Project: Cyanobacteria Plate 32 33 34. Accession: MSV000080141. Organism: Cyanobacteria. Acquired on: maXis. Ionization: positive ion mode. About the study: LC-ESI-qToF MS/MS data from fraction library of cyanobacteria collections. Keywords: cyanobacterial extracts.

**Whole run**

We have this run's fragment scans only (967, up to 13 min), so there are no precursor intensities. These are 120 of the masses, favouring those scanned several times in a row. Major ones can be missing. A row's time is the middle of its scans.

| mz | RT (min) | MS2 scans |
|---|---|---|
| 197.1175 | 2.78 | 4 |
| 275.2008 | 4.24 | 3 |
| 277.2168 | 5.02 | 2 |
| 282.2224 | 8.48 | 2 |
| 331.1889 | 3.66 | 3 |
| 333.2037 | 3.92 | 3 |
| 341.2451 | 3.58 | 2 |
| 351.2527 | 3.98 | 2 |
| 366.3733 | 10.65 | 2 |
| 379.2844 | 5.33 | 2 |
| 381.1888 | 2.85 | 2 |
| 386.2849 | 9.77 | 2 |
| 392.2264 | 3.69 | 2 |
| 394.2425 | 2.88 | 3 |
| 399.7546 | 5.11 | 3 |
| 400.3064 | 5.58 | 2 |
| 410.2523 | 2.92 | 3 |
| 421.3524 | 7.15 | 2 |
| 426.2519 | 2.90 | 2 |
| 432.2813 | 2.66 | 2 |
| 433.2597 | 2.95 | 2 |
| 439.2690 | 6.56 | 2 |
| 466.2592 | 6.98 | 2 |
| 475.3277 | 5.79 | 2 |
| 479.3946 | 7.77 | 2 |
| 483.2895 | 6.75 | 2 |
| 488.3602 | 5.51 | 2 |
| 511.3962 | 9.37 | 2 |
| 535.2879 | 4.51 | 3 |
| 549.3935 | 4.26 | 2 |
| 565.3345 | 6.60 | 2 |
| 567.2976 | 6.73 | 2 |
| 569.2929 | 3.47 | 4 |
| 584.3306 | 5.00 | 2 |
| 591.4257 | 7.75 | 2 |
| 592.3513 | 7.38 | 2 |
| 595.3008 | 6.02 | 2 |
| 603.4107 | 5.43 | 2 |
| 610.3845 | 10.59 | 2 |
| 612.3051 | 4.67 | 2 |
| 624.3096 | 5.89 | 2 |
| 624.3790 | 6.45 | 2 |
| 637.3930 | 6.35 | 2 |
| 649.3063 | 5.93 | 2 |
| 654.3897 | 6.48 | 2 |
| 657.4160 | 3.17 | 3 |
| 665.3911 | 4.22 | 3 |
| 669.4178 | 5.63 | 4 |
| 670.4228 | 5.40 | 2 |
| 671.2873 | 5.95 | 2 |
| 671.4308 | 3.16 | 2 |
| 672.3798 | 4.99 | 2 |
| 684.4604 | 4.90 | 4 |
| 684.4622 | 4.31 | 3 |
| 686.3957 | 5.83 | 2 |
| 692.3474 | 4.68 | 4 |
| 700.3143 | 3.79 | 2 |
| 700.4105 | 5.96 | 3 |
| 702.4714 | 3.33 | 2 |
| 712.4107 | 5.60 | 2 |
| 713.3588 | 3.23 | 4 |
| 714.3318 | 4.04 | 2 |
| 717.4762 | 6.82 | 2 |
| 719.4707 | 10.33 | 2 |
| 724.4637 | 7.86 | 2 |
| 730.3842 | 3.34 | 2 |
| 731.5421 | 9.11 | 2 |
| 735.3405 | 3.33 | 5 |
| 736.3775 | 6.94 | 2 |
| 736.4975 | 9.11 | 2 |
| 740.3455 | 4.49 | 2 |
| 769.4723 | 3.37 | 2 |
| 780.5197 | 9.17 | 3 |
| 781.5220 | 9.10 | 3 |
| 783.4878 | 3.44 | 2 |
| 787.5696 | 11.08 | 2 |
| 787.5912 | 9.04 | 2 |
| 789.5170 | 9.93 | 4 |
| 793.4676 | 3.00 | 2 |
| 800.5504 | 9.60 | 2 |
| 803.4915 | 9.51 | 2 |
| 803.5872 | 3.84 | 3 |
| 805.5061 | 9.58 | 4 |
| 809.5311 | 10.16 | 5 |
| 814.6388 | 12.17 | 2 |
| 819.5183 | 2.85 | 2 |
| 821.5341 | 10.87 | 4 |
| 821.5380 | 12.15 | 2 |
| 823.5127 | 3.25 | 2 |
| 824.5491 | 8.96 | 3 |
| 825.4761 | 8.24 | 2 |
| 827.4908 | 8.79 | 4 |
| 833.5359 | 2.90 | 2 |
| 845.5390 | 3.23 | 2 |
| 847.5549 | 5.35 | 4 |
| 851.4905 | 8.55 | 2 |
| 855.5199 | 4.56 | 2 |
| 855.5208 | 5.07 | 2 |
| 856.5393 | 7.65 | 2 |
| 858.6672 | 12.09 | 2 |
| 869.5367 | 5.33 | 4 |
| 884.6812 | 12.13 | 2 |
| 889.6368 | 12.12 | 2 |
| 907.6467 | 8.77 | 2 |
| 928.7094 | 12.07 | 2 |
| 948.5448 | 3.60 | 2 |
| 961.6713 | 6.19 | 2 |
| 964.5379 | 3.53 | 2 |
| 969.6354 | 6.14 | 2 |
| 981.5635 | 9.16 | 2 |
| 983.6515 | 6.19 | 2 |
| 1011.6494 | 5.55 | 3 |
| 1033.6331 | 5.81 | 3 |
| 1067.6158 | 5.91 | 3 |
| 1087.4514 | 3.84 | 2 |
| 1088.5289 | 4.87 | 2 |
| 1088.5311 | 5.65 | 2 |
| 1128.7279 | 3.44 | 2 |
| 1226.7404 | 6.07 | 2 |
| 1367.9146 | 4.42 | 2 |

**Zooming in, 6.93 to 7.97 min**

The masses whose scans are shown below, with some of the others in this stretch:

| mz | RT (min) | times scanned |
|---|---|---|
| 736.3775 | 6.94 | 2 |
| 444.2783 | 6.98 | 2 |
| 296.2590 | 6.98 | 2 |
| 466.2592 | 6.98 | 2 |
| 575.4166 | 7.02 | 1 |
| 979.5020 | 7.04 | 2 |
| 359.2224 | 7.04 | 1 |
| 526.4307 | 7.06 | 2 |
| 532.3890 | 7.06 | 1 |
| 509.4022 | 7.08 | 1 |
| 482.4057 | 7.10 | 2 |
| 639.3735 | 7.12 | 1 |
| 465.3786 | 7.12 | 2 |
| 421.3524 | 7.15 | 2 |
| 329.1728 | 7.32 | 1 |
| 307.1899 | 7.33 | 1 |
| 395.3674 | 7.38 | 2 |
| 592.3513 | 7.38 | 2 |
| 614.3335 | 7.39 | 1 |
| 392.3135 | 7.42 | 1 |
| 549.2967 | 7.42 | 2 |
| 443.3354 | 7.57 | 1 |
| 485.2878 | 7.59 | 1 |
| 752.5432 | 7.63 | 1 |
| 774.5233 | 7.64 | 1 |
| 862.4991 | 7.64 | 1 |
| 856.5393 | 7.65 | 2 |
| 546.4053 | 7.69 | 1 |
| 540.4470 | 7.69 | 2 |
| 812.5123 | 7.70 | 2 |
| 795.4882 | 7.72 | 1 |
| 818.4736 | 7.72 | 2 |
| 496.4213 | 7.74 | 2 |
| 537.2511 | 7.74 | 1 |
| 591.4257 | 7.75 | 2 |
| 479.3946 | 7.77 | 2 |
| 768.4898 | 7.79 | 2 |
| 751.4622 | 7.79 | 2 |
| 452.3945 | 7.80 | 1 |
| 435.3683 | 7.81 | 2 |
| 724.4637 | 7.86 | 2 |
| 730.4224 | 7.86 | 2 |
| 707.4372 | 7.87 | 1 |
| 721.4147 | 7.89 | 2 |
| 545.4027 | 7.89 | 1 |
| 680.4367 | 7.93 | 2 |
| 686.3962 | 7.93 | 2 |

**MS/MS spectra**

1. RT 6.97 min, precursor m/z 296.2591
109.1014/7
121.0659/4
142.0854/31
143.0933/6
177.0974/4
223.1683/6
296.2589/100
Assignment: Ion formula probably C18H34NO2+. Estimated probability 0.77.
Peaks:
m/z 109.1014 C8H13+
m/z 142.0854 C7H12NO2+
m/z 223.1683 C14H23O2+
m/z 296.2589 C18H34NO2+ (precursor)

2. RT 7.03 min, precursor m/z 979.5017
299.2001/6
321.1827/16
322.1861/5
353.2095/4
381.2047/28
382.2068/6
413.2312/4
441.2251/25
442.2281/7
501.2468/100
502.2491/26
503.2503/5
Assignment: Ion formula C52H76NaO16+; adduct and structure open. Estimated probability 0.96. Likely class: Prenol lipids.
Peaks:
m/z 299.2001 C20H27O2+

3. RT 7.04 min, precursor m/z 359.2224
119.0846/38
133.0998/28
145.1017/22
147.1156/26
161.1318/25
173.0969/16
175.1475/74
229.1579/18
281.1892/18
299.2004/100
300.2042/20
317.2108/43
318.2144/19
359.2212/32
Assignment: Ion formula C22H31O4+; adduct and structure open. Estimated probability 1.00.
Peaks:
m/z 119.0846 C9H11+
m/z 145.1017 C11H13+
m/z 147.1156 C11H15+
m/z 161.1318 C12H17+
m/z 173.0969 C12H13O+
m/z 175.1475 C13H19+
m/z 229.1579 C16H21O+
m/z 281.1892 C20H25O+
m/z 299.2004 C20H27O2+
m/z 317.2108 C20H29O3+
m/z 359.2212 C22H31O4+ (precursor)

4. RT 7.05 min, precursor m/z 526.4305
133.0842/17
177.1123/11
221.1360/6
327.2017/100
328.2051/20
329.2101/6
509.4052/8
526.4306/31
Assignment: Likely formula C27H56O8 ([M+NH4]+, ion C27H60NO8+). Estimated probability 0.78.
Peaks:
m/z 327.2017 C14H31O8+
m/z 509.4052 C27H57O8+
m/z 526.4306 C27H60NO8+ (precursor)
Chance of each structure for C27H56O8 [M+NH4]+:
CCCCCCCCCCCC(C)OCCOCCOCCOCCOCCOCCOCCO (in silico): 0.07
CCCCC(CCCC)(CCCC)OCCOCCOCCOCCOCCOCCOCCO: 0.03
CCCCCCC(CCCCCC)OCCOCCOCCOCCOCCOCCOCCO (in silico): 0.03
CCCCCCCCCCC(CC)OCCOCCOCCOCCOCCOCCOCCO (in silico): 0.03
not listed: 0.84

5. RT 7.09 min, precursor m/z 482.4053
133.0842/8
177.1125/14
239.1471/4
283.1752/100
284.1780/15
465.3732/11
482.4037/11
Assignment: Likely formula C25H52O7 ([M+NH4]+, ion C25H56NO7+). Estimated probability 0.86. Likely class: Organooxygen compounds. A better scan would help confirm this.
Peaks:
m/z 239.1471 C10H23O6+
m/z 283.1752 C12H27O7+
m/z 482.4037 C25H56NO7+ (precursor)
Chance of each structure for C25H52O7 [M+NH4]+:
CCCCCCCCCCCCCOCCOCCOCCOCCOCCOCCO: 0.18
CCCCCCCCCCCC(C)OCCOCCOCCOCCOCCOCCO (in silico): 0.08
not listed: 0.74

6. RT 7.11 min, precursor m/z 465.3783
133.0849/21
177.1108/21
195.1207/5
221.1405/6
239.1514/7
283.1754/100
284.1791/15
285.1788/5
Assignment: Comes out with scan 5, and together they fit one molecule, C25H52O7, as [M+NH4]+ there and [M+H]+ here. That would make the ion C25H53O7+.
Peaks:
m/z 283.1754 C12H27O7+

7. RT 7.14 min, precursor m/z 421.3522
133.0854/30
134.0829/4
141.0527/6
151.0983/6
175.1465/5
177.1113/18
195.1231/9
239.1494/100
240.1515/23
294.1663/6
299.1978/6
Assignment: Likely formula C23H48O6 ([M+H]+, ion C23H49O6+). Estimated probability 0.90. Likely class: Organooxygen compounds.
Peaks:
m/z 195.1231 C8H19O5+
m/z 239.1494 C10H23O6+
Chance of each structure for C23H48O6 [M+H]+:
CCCCCCCCCCCC(C)OCCOCCOCCOCCOCCO (in silico): 0.08
2-[2-[2-[2-(2-tridecoxyethoxy)ethoxy]ethoxy]ethoxy]ethanol, CCCCCCCCCCCCCOCCOCCOCCOCCOCCO: 0.07
CCCCCCCCCC(CCC)OCCOCCOCCOCCOCCO: 0.04
not listed: 0.81

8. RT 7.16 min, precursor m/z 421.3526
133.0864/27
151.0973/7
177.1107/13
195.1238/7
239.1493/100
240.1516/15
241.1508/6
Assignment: Likely formula C23H48O6 ([M+H]+, ion C23H49O6+). Estimated probability 0.92. Likely class: Organooxygen compounds.
Peaks:
m/z 151.0973 C6H15O4+
m/z 195.1238 C8H19O5+
m/z 239.1493 C10H23O6+
Chance of each structure for C23H48O6 [M+H]+:
2-[2-[2-[2-(2-tridecoxyethoxy)ethoxy]ethoxy]ethoxy]ethanol, CCCCCCCCCCCCCOCCOCCOCCOCCOCCO: 0.46
CC(C)CC(C)CC(C)CC(C)COCCOCCOCCOCCOCCO: 0.04
CC(C)CC(C)CCCC(C)CCOCCOCCOCCOCCOCCO: 0.03
not listed: 0.47

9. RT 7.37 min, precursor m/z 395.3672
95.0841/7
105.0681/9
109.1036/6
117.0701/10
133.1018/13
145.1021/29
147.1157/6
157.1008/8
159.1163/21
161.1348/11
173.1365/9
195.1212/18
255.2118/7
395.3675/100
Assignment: Ion formula C29H47+; adduct and structure open.

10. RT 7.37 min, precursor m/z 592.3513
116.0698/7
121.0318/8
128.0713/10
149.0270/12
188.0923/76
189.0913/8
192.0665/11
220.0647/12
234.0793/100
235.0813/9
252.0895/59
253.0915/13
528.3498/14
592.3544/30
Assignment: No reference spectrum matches. Formula: undetermined. Fragments with one fitting formula: 128.0713 C6H10NO2+, 116.0698 C5H10NO2+.

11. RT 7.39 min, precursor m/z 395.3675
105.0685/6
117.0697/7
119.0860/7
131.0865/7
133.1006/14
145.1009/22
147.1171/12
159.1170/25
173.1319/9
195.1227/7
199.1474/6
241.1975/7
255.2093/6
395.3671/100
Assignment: Ion formula probably C29H47+. Estimated probability 0.88. Likely class: Steroids and steroid derivatives.
Peaks:
m/z 117.0697 C9H9+
m/z 119.0860 C9H11+
m/z 131.0865 C10H11+
m/z 133.1006 C10H13+
m/z 145.1009 C11H13+
m/z 147.1171 C11H15+
m/z 159.1170 C12H15+
m/z 173.1319 C13H17+
m/z 199.1474 C15H19+
m/z 255.2093 C19H27+
m/z 395.3671 C29H47+ (precursor)
Chance of each structure:
Ikshusterol, CCC(CCC(C)C1CCC2C3C(O)C=C4CC(O)CCC4(C)C3CCC12C)C(C)C as [M+H-2H2O]+: 0.19
Stigmast-4-ene-3,6-diol, CCC(CCC(C)C1CCC2C3CC(O)C4=CC(O)CCC4(C)C3CCC12C)C(C)C as [M+H-2H2O]+: 0.04
CCC(CCC(C)C1CCC2C3C=CC4=CC=CCC4(C)C3CCC12C)C(C)C as [M+H]+: 0.04
not listed: 0.73

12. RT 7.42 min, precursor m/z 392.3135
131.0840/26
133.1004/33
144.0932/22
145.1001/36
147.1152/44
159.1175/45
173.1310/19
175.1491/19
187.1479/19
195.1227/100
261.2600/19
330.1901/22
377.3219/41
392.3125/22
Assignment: Ion formula probably C22H43NNaO3+. Estimated probability 0.58.
Peaks:
m/z 133.1004 C10H13+
m/z 144.0932 C11H12+•
m/z 145.1001 C11H13+
m/z 159.1175 C12H15+
m/z 175.1491 C13H19+
m/z 187.1479 C14H19+
m/z 392.3125 C22H43NNaO3+ (precursor)

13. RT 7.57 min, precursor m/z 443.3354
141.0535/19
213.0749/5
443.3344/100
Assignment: Likely formula C23H48O6 ([M+Na]+, ion C23H48NaO6+). This ion alone may not settle the call. Estimated probability 0.75.
Peaks:
m/z 141.0535 C7H9O3+
m/z 443.3344 C23H48NaO6+ (precursor)

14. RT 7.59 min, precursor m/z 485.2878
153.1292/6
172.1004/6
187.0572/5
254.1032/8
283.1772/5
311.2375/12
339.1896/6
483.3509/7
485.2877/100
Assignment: Ion formula C27H42NaO6+; adduct and structure open. This ion alone may not settle the call.

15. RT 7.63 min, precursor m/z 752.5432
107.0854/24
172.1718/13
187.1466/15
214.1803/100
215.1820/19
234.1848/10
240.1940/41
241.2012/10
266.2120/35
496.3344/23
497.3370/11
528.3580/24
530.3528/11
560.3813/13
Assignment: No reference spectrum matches. Formula: undetermined. Fragments with one fitting formula: 107.0854 C8H11+.

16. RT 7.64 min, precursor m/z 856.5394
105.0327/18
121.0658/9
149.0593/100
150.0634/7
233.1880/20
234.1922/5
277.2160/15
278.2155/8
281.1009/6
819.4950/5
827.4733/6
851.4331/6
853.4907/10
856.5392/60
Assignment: Ion formula probably C45H78NO14+. This ion alone may not settle the call. Estimated probability 0.68.
Peaks:
m/z 105.0327 C7H5O+
m/z 121.0658 C8H9O+
m/z 149.0593 C9H9O2+
m/z 277.2160 C18H29O2+
m/z 281.1009 C14H17O6+
m/z 856.5392 C45H78NO14+ (precursor)

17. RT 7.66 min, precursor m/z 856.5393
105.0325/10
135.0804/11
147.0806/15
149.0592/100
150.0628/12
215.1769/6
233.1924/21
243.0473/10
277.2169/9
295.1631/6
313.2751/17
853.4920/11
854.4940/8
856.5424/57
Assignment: Likely formula C45H74O14 ([M+NH4]+, ion C45H78NO14+). Estimated probability 0.85.
Peaks:
m/z 105.0325 C7H5O+
m/z 135.0804 C9H11O+
m/z 147.0806 C10H11O+
m/z 149.0592 C9H9O2+
m/z 277.2169 C18H29O2+
m/z 313.2751 C19H37O3+
m/z 856.5424 C45H78NO14+ (precursor)
Chance of each structure for C45H74O14 [M+NH4]+:
CCCCCCCCc1ccc(OCCOCCOCCOCCOCCOCCOCCOCCOCCOCCOCCOCCOC(=O)c2ccccc2)cc1: 0.48
CC(C)(C)CC(C)(C)c1ccc(OCCOCCOCCOCCOCCOCCOCCOCCOCCOCCOCCOCCOC(=O)c2ccccc2)cc1 (in silico): 0.05
not listed: 0.47

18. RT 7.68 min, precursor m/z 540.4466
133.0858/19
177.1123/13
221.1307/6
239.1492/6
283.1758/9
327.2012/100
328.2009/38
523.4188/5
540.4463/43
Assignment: Likely formula C28H58O8 ([M+NH4]+, ion C28H62NO8+). A better scan would help confirm this. Estimated probability 0.81.
Peaks:
m/z 239.1492 C10H23O6+
m/z 283.1758 C12H27O7+
m/z 327.2012 C14H31O8+
m/z 523.4188 C28H59O8+
m/z 540.4463 C28H62NO8+ (precursor)
Chance of each structure for C28H58O8 [M+NH4]+:
CCCCCCCCCCCCCCOCCOCCOCCOCCOCCOCCOCCO: 0.21
CCCCCCCCCCCCC(C)OCCOCCOCCOCCOCCOCCOCCO (in silico): 0.05
not listed: 0.74

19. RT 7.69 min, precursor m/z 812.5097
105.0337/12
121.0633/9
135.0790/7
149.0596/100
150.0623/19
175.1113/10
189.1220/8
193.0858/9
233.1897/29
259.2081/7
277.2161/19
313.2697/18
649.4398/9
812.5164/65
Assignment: [M+NH4]+ of C43H70O13; best candidate, uncertain: CCCCCCCCc1ccc(OCCOCCOCCOCCOCCOCCOCCOCCOCCOCCOCCOC(=O)c2ccccc2)cc1. Estimated probability 0.58.
Peaks:
m/z 105.0337 C7H5O+
m/z 149.0596 C9H9O2+
m/z 175.1113 C12H15O+
m/z 193.0858 C11H13O3+
m/z 233.1897 C16H25O+
m/z 277.2161 C18H29O2+
m/z 812.5164 C43H74NO13+ (precursor)
Chance of each structure for C43H70O13 [M+NH4]+:
CCCCCCCCc1ccc(OCCOCCOCCOCCOCCOCCOCCOCCOCCOCCOCCOC(=O)c2ccccc2)cc1: 0.58
CC(C)(C)CC(C)(C)c1ccc(OCCOCCOCCOCCOCCOCCOCCOCCOCCOCCOCCOC(=O)c2ccccc2)cc1 (in silico): 0.03
not listed: 0.39

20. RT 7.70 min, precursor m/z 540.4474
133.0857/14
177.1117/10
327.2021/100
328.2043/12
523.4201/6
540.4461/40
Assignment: Likely formula C28H58O8 ([M+NH4]+, ion C28H62NO8+). Estimated probability 0.86.
Peaks:
m/z 327.2021 C14H31O8+
m/z 523.4201 C28H59O8+
m/z 540.4461 C28H62NO8+ (precursor)
Chance of each structure for C28H58O8 [M+NH4]+:
CCCCCCCCCCCCCCOCCOCCOCCOCCOCCOCCOCCO: 0.10
CCCCCCCCCCCCC(C)OCCOCCOCCOCCOCCOCCOCCO (in silico): 0.04
not listed: 0.86

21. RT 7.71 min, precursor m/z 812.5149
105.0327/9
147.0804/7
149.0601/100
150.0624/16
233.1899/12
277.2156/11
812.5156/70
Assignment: [M+NH4]+ of C43H70O13; best candidate, uncertain: CCCCCCCCc1ccc(OCCOCCOCCOCCOCCOCCOCCOCCOCCOCCOCCOC(=O)c2ccccc2)cc1. Estimated probability 0.60.
Peaks:
m/z 105.0327 C7H5O+
m/z 147.0804 C10H11O+
m/z 149.0601 C9H9O2+
m/z 233.1899 C16H25O+
m/z 277.2156 C18H29O2+
m/z 812.5156 C43H74NO13+ (precursor)
Chance of each structure for C43H70O13 [M+NH4]+:
CCCCCCCCc1ccc(OCCOCCOCCOCCOCCOCCOCCOCCOCCOCCOCCOC(=O)c2ccccc2)cc1: 0.60
CC(C)(C)CC(C)(C)c1ccc(OCCOCCOCCOCCOCCOCCOCCOCCOCCOCCOCCOC(=O)c2ccccc2)cc1 (in silico): 0.03
not listed: 0.37

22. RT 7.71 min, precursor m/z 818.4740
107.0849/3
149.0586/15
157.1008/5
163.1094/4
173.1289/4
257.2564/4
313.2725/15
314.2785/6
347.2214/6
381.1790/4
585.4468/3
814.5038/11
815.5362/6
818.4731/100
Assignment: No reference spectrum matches. Formula: undetermined. Fragments with one fitting formula: 157.1008 C12H13+, 107.0849 C8H11+.

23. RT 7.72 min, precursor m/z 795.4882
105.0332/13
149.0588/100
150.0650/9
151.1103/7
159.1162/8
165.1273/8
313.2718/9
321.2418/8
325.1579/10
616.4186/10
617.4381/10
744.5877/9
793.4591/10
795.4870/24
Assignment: Appears at about the same time as scan 19, and together they fit one molecule, C43H70O13, as [M+NH4]+ there and [M+H]+ here. So this ion is probably C43H71O13+.
Peaks:
m/z 105.0332 C7H5O+
m/z 149.0588 C9H9O2+
m/z 159.1162 C12H15+
m/z 165.1273 C11H17O+
m/z 313.2718 C19H37O3+
m/z 321.2418 C20H33O3+
m/z 325.1579 C24H21O+
m/z 616.4186 C33H60O10+•
m/z 617.4381 C37H61O7+
m/z 795.4870 C43H71O13+ (precursor)
Chance of each structure for C43H70O13 [M+H]+:
CCCCCCCCc1ccc(OCCOCCOCCOCCOCCOCCOCCOCCOCCOCCOCCOC(=O)c2ccccc2)cc1: 0.14
CCCCCCCCc1ccc(OCCOCCOCCOCCOCCOCCOCCOCCOCCOCCOCCOc2ccc(C=O)cc2)cc1: 0.04
not listed: 0.82

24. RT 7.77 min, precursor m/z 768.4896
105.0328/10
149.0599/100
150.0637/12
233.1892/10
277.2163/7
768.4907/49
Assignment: Likely formula C41H66O12 ([M+NH4]+, ion C41H70NO12+). Estimated probability 0.89. Likely class: Benzene and substituted derivatives.
Peaks:
m/z 105.0328 C7H5O+
m/z 149.0599 C9H9O2+
m/z 233.1892 C16H25O+
m/z 277.2163 C18H29O2+
m/z 768.4907 C41H70NO12+ (precursor)
Chance of each structure for C41H66O12 [M+NH4]+:
CCCCCCCCc1ccc(OCCOCCOCCOCCOCCOCCOCCOCCOCCOCCOC(=O)c2ccccc2)cc1: 0.46
CC(C)(C)CC(C)(C)c1ccc(OCCOCCOCCOCCOCCOCCOCCOCCOCCOCCOC(=O)c2ccccc2)cc1 (in silico): 0.07
not listed: 0.47

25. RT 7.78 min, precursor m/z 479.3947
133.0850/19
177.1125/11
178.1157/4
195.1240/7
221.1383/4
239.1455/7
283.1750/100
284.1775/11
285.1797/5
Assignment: Ion formula probably C26H55O7+. This ion alone may not settle the call. Estimated probability 0.76.
Peaks:
m/z 283.1750 C12H27O7+

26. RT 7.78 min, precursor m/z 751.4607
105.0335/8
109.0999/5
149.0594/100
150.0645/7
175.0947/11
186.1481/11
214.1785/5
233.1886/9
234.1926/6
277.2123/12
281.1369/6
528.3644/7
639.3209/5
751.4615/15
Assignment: Comes out with scan 24, and the two masses fit one molecule, C41H66O12, as [M+NH4]+ there and [M+H]+ here. That would make the ion C41H67O12+.
Peaks:
m/z 105.0335 C7H5O+
m/z 149.0594 C9H9O2+
m/z 233.1886 C16H25O+
m/z 281.1369 C15H21O5+
m/z 751.4615 C41H67O12+ (precursor)
Chance of each structure for C41H66O12 [M+H]+:
CCCCCCCCc1ccc(OCCOCCOCCOCCOCCOCCOCCOCCOCCOCCOC(=O)c2ccccc2)cc1: 0.35
CCCCCCCCc1ccc(OCCOCCOCCOCCOCCOCCOCCOCCOCCOCCOc2ccc(C=O)cc2)cc1: 0.03
not listed: 0.62

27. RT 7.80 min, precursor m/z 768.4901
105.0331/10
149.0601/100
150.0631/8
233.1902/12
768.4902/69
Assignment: Likely formula C41H66O12 ([M+NH4]+, ion C41H70NO12+). Estimated probability 0.88. Likely class: Benzene and substituted derivatives.
Peaks:
m/z 105.0331 C7H5O+
m/z 149.0601 C9H9O2+
m/z 233.1902 C16H25O+
m/z 768.4902 C41H70NO12+ (precursor)
Chance of each structure for C41H66O12 [M+NH4]+:
CCCCCCCCc1ccc(OCCOCCOCCOCCOCCOCCOCCOCCOCCOCCOC(=O)c2ccccc2)cc1: 0.46
CC(C)(C)CC(C)(C)c1ccc(OCCOCCOCCOCCOCCOCCOCCOCCOCCOCCOC(=O)c2ccccc2)cc1 (in silico): 0.07
not listed: 0.47

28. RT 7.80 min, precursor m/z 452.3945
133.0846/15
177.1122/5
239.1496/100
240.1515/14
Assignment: Tentatively CCCCCCCCCCCCCCOCCOCCOCCOCCOCCO or a related isomer (C24H50O6, [M+NH4]+). Estimated probability 0.50. Likely class: Organooxygen compounds.
Peaks:
m/z 239.1496 C10H23O6+
Chance of each structure for C24H50O6 [M+NH4]+:
CCCCCCCCCCCCCCOCCOCCOCCOCCOCCO: 0.43
CCCCCCCCCCCCC(C)OCCOCCOCCOCCOCCO (in silico): 0.05
not listed: 0.52

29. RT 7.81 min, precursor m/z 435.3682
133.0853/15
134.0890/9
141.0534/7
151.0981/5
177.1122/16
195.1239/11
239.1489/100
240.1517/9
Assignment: Appears at about the same time as scan 28, and together they fit one molecule, C24H50O6, as [M+NH4]+ there and [M+H]+ here. Tentatively CCCCCCCCCCCCCCOCCOCCOCCOCCOCCO or a related isomer (C24H50O6, [M+H]+). Estimated probability 0.52. Likely class: Organooxygen compounds.
Peaks:
m/z 195.1239 C8H19O5+
m/z 239.1489 C10H23O6+

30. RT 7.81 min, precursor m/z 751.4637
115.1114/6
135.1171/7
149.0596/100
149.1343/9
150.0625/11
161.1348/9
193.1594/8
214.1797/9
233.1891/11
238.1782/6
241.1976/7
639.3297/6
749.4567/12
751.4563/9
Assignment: Elutes with scan 24, and the two masses fit one molecule, C41H66O12, as [M+NH4]+ there and [M+H]+ here. That would make the ion C41H67O12+.
Peaks:
m/z 115.1114 C7H15O+
m/z 135.1171 C10H15+
m/z 149.0596 C9H9O2+
m/z 193.1594 C13H21O+
m/z 233.1891 C16H25O+
m/z 751.4563 C41H67O12+ (precursor)
Chance of each structure for C41H66O12 [M+H]+:
CCCCCCCCc1ccc(OCCOCCOCCOCCOCCOCCOCCOCCOCCOCCOC(=O)c2ccccc2)cc1: 0.17
not listed: 0.83

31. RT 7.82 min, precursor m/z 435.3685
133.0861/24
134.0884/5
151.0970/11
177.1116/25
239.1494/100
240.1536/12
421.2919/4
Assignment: Appears at about the same time as scan 28, and the two masses fit one molecule, C24H50O6, as [M+NH4]+ there and [M+H]+ here. Tentatively CCCCCCCCCCCCCCOCCOCCOCCOCCOCCO or a related isomer (C24H50O6, [M+H]+). Estimated probability 0.52. Likely class: Organooxygen compounds.
Peaks:
m/z 151.0970 C6H15O4+
m/z 239.1494 C10H23O6+

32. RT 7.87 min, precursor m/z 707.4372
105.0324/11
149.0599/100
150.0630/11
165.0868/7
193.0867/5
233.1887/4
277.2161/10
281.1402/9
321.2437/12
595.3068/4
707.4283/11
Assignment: Tentatively CCCCCCCCc1ccc(OCCOCCOCCOCCOCCOCCOCCOCCOCCOC(=O)c2ccccc2)cc1 or a related isomer (C39H62O11, [M+H]+). Estimated probability 0.50. Likely class: Benzene and substituted derivatives.
Peaks:
m/z 105.0324 C7H5O+
m/z 149.0599 C9H9O2+
m/z 193.0867 C11H13O3+
m/z 233.1887 C16H25O+
m/z 277.2161 C18H29O2+
m/z 321.2437 C20H33O3+
m/z 595.3068 C31H47O11+
m/z 707.4283 C39H63O11+ (precursor)
Chance of each structure for C39H62O11 [M+H]+:
CCCCCCCCc1ccc(OCCOCCOCCOCCOCCOCCOCCOCCOCCOC(=O)c2ccccc2)cc1: 0.23
CC(C)(C)CC(C)(C)c1ccc(OCCOCCOCCOCCOCCOCCOCCOCCOCCOC(=O)c2ccccc2)cc1 (in silico): 0.09
not listed: 0.68

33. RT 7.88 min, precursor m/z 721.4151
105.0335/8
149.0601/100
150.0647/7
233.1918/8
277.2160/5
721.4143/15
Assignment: Ion formula probably C37H62NaO12+. A better scan would help confirm this. Estimated probability 0.69.
Peaks:
m/z 105.0335 C7H5O+
m/z 149.0601 C9H9O2+
m/z 277.2160 C18H29O2+
m/z 721.4143 C37H62NaO12+ (precursor)

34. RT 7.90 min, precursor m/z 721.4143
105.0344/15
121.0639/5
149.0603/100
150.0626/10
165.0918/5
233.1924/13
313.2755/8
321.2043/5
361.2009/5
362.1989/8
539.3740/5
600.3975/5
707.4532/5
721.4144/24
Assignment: Ion formula probably C37H62NaO12+. A better scan would help confirm this. Estimated probability 0.69.
Peaks:
m/z 105.0344 C7H5O+
m/z 121.0639 C8H9O+
m/z 149.0603 C9H9O2+
m/z 165.0918 C10H13O2+
m/z 313.2755 C19H37O3+
m/z 361.2009 C21H29O5+
m/z 721.4144 C37H62NaO12+ (precursor)

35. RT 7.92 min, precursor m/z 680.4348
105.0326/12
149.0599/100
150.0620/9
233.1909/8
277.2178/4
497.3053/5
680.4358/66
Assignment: [M+NH4]+ of C37H58O10; best candidate, uncertain: CCCCCCCCc1ccc(OCCOCCOCCOCCOCCOCCOCCOCCOC(=O)c2ccccc2)cc1. Estimated probability 0.66.
Peaks:
m/z 105.0326 C7H5O+
m/z 149.0599 C9H9O2+
m/z 233.1909 C16H25O+
m/z 277.2178 C18H29O2+
m/z 680.4358 C37H62NO10+ (precursor)
Chance of each structure for C37H58O10 [M+NH4]+:
CCCCCCCCc1ccc(OCCOCCOCCOCCOCCOCCOCCOCCOC(=O)c2ccccc2)cc1: 0.66
not listed: 0.34

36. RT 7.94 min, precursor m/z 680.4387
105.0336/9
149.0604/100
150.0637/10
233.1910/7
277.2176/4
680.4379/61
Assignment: [M+NH4]+ of C37H58O10; best candidate, uncertain: CCCCCCCCc1ccc(OCCOCCOCCOCCOCCOCCOCCOCCOC(=O)c2ccccc2)cc1. Estimated probability 0.68.
Peaks:
m/z 105.0336 C7H5O+
m/z 149.0604 C9H9O2+
m/z 233.1910 C16H25O+
m/z 277.2176 C18H29O2+
m/z 680.4379 C37H62NO10+ (precursor)
Chance of each structure for C37H58O10 [M+NH4]+:
CCCCCCCCc1ccc(OCCOCCOCCOCCOCCOCCOCCOCCOC(=O)c2ccccc2)cc1: 0.68
not listed: 0.32

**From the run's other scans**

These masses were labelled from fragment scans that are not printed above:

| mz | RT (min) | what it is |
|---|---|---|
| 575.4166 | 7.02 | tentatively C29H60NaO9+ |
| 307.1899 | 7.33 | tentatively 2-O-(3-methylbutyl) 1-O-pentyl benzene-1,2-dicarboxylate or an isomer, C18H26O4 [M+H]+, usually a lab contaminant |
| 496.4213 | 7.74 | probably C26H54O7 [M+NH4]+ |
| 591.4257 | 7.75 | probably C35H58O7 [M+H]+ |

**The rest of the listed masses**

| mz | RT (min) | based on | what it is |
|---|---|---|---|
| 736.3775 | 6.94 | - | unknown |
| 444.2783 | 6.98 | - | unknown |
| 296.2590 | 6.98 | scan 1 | tentatively C18H34NO2+ |
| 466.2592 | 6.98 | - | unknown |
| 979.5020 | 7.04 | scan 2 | C52H76NaO16+ |
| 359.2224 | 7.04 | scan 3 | C22H31O4+ |
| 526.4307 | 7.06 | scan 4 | probably C27H56O8 [M+NH4]+ |
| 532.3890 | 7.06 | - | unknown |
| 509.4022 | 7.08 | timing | probably [M+H]+ of the molecule that gives 526.4307 (C27H56O8) |
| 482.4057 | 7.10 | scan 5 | probably C25H52O7 [M+NH4]+ |
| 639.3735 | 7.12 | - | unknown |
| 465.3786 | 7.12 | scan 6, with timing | probably [M+H]+ of the molecule that gives 482.4057 (C25H52O7) |
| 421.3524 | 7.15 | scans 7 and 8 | probably C23H48O6 [M+H]+ |
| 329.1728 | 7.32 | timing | probably [M+Na]+ of the molecule that gives 307.1899 (C18H26O4), usually a lab contaminant |
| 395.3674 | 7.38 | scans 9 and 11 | probably C29H47+ |
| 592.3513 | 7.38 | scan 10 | unknown |
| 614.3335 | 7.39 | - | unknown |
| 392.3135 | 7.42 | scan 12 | tentatively C22H43NNaO3+ |
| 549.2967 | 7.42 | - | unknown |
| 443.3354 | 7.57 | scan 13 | probably C23H48O6 [M+Na]+ |
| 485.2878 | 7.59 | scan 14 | probably C27H42NaO6+ |
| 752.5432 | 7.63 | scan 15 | unknown |
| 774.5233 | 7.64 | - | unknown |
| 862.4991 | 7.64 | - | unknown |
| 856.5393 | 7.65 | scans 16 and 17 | probably C45H74O14 [M+NH4]+, in a PEG-type series, so probably a contaminant |
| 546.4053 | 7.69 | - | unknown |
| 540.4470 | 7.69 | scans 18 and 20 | probably C28H58O8 [M+NH4]+ |
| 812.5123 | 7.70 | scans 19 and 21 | tentatively CCCCCCCCc1ccc(OCCOCCOCCOCCOCCOCCOCCOCCOCCOCCOCCOC(=O)c2ccccc2)cc1, C43H70O13 [M+NH4]+, usually a lab contaminant |
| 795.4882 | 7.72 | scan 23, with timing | probably [M+H]+ of the molecule that gives 812.5123 (C43H70O13), usually a lab contaminant |
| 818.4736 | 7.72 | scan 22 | unknown |
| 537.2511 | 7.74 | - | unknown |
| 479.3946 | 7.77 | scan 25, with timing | probably [M+H]+ of the molecule that gives 496.4213 (C26H54O7) |
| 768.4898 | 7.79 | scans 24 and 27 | probably C41H66O12 [M+NH4]+, in a PEG-type series, so probably a contaminant |
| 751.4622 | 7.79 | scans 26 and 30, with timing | probably [M+H]+ of the molecule that gives 768.4898 (C41H66O12), in a PEG-type series, so probably a contaminant |
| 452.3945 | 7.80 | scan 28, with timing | probably [M+NH4]+ of the molecule that gives 435.3683 (tentatively CCCCCCCCCCCCCCOCCOCCOCCOCCOCCO or an isomer), usually a lab contaminant |
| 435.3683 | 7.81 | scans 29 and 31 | tentatively CCCCCCCCCCCCCCOCCOCCOCCOCCOCCO or an isomer, C24H50O6 [M+H]+, usually a lab contaminant |
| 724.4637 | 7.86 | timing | probably [M+NH4]+ of the molecule that gives 707.4372 (C39H62O11), usually a lab contaminant |
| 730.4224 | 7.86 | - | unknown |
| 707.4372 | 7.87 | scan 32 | tentatively CCCCCCCCc1ccc(OCCOCCOCCOCCOCCOCCOCCOCCOCCOC(=O)c2ccccc2)cc1 or an isomer, C39H62O11 [M+H]+, usually a lab contaminant |
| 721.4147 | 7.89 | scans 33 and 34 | tentatively C37H62NaO12+ |
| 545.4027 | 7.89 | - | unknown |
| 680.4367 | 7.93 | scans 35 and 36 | tentatively CCCCCCCCc1ccc(OCCOCCOCCOCCOCCOCCOCCOCCOC(=O)c2ccccc2)cc1, C37H58O10 [M+NH4]+, usually a lab contaminant |
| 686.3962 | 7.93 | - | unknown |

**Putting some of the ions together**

- At 7.06 min, 2 masses probably come from one molecule, C27H56O8: 526.4307 [M+NH4]+ and 509.4022 [M+H]+.
- At 7.10 min, 2 masses probably come from one molecule, C25H52O7: 482.4057 [M+NH4]+ and 465.3786 [M+H]+.
- At 7.33 min, 2 masses probably come from one molecule, tentatively 2-O-(3-methylbutyl) 1-O-pentyl benzene-1,2-dicarboxylate or an isomer (C18H26O4), usually a lab contaminant: 307.1899 [M+H]+ and 329.1728 [M+Na]+.
- At 7.70 min, 2 masses probably come from one molecule, tentatively CCCCCCCCc1ccc(OCCOCCOCCOCCOCCOCCOCCOCCOCCOCCOCCOC(=O)c2ccccc2)cc1 (C43H70O13), usually a lab contaminant: 812.5123 [M+NH4]+ and 795.4882 [M+H]+.
- At 7.74 min, 2 masses probably come from one molecule, C26H54O7: 496.4213 [M+NH4]+ and 479.3946 [M+H]+.
- At 7.79 min, 2 masses probably come from one molecule, C41H66O12, in a PEG-type series, so probably a contaminant: 768.4898 [M+NH4]+ and 751.4622 [M+H]+.
- At 7.81 min, 2 masses probably come from one molecule, tentatively CCCCCCCCCCCCCCOCCOCCOCCOCCOCCO or an isomer (C24H50O6), usually a lab contaminant: 435.3683 [M+H]+ and 452.3945 [M+NH4]+.
- At 7.87 min, 2 masses probably come from one molecule, tentatively CCCCCCCCc1ccc(OCCOCCOCCOCCOCCOCCOCCOCCOCCOC(=O)c2ccccc2)cc1 or an isomer (C39H62O11), usually a lab contaminant: 707.4372 [M+H]+ and 724.4637 [M+NH4]+.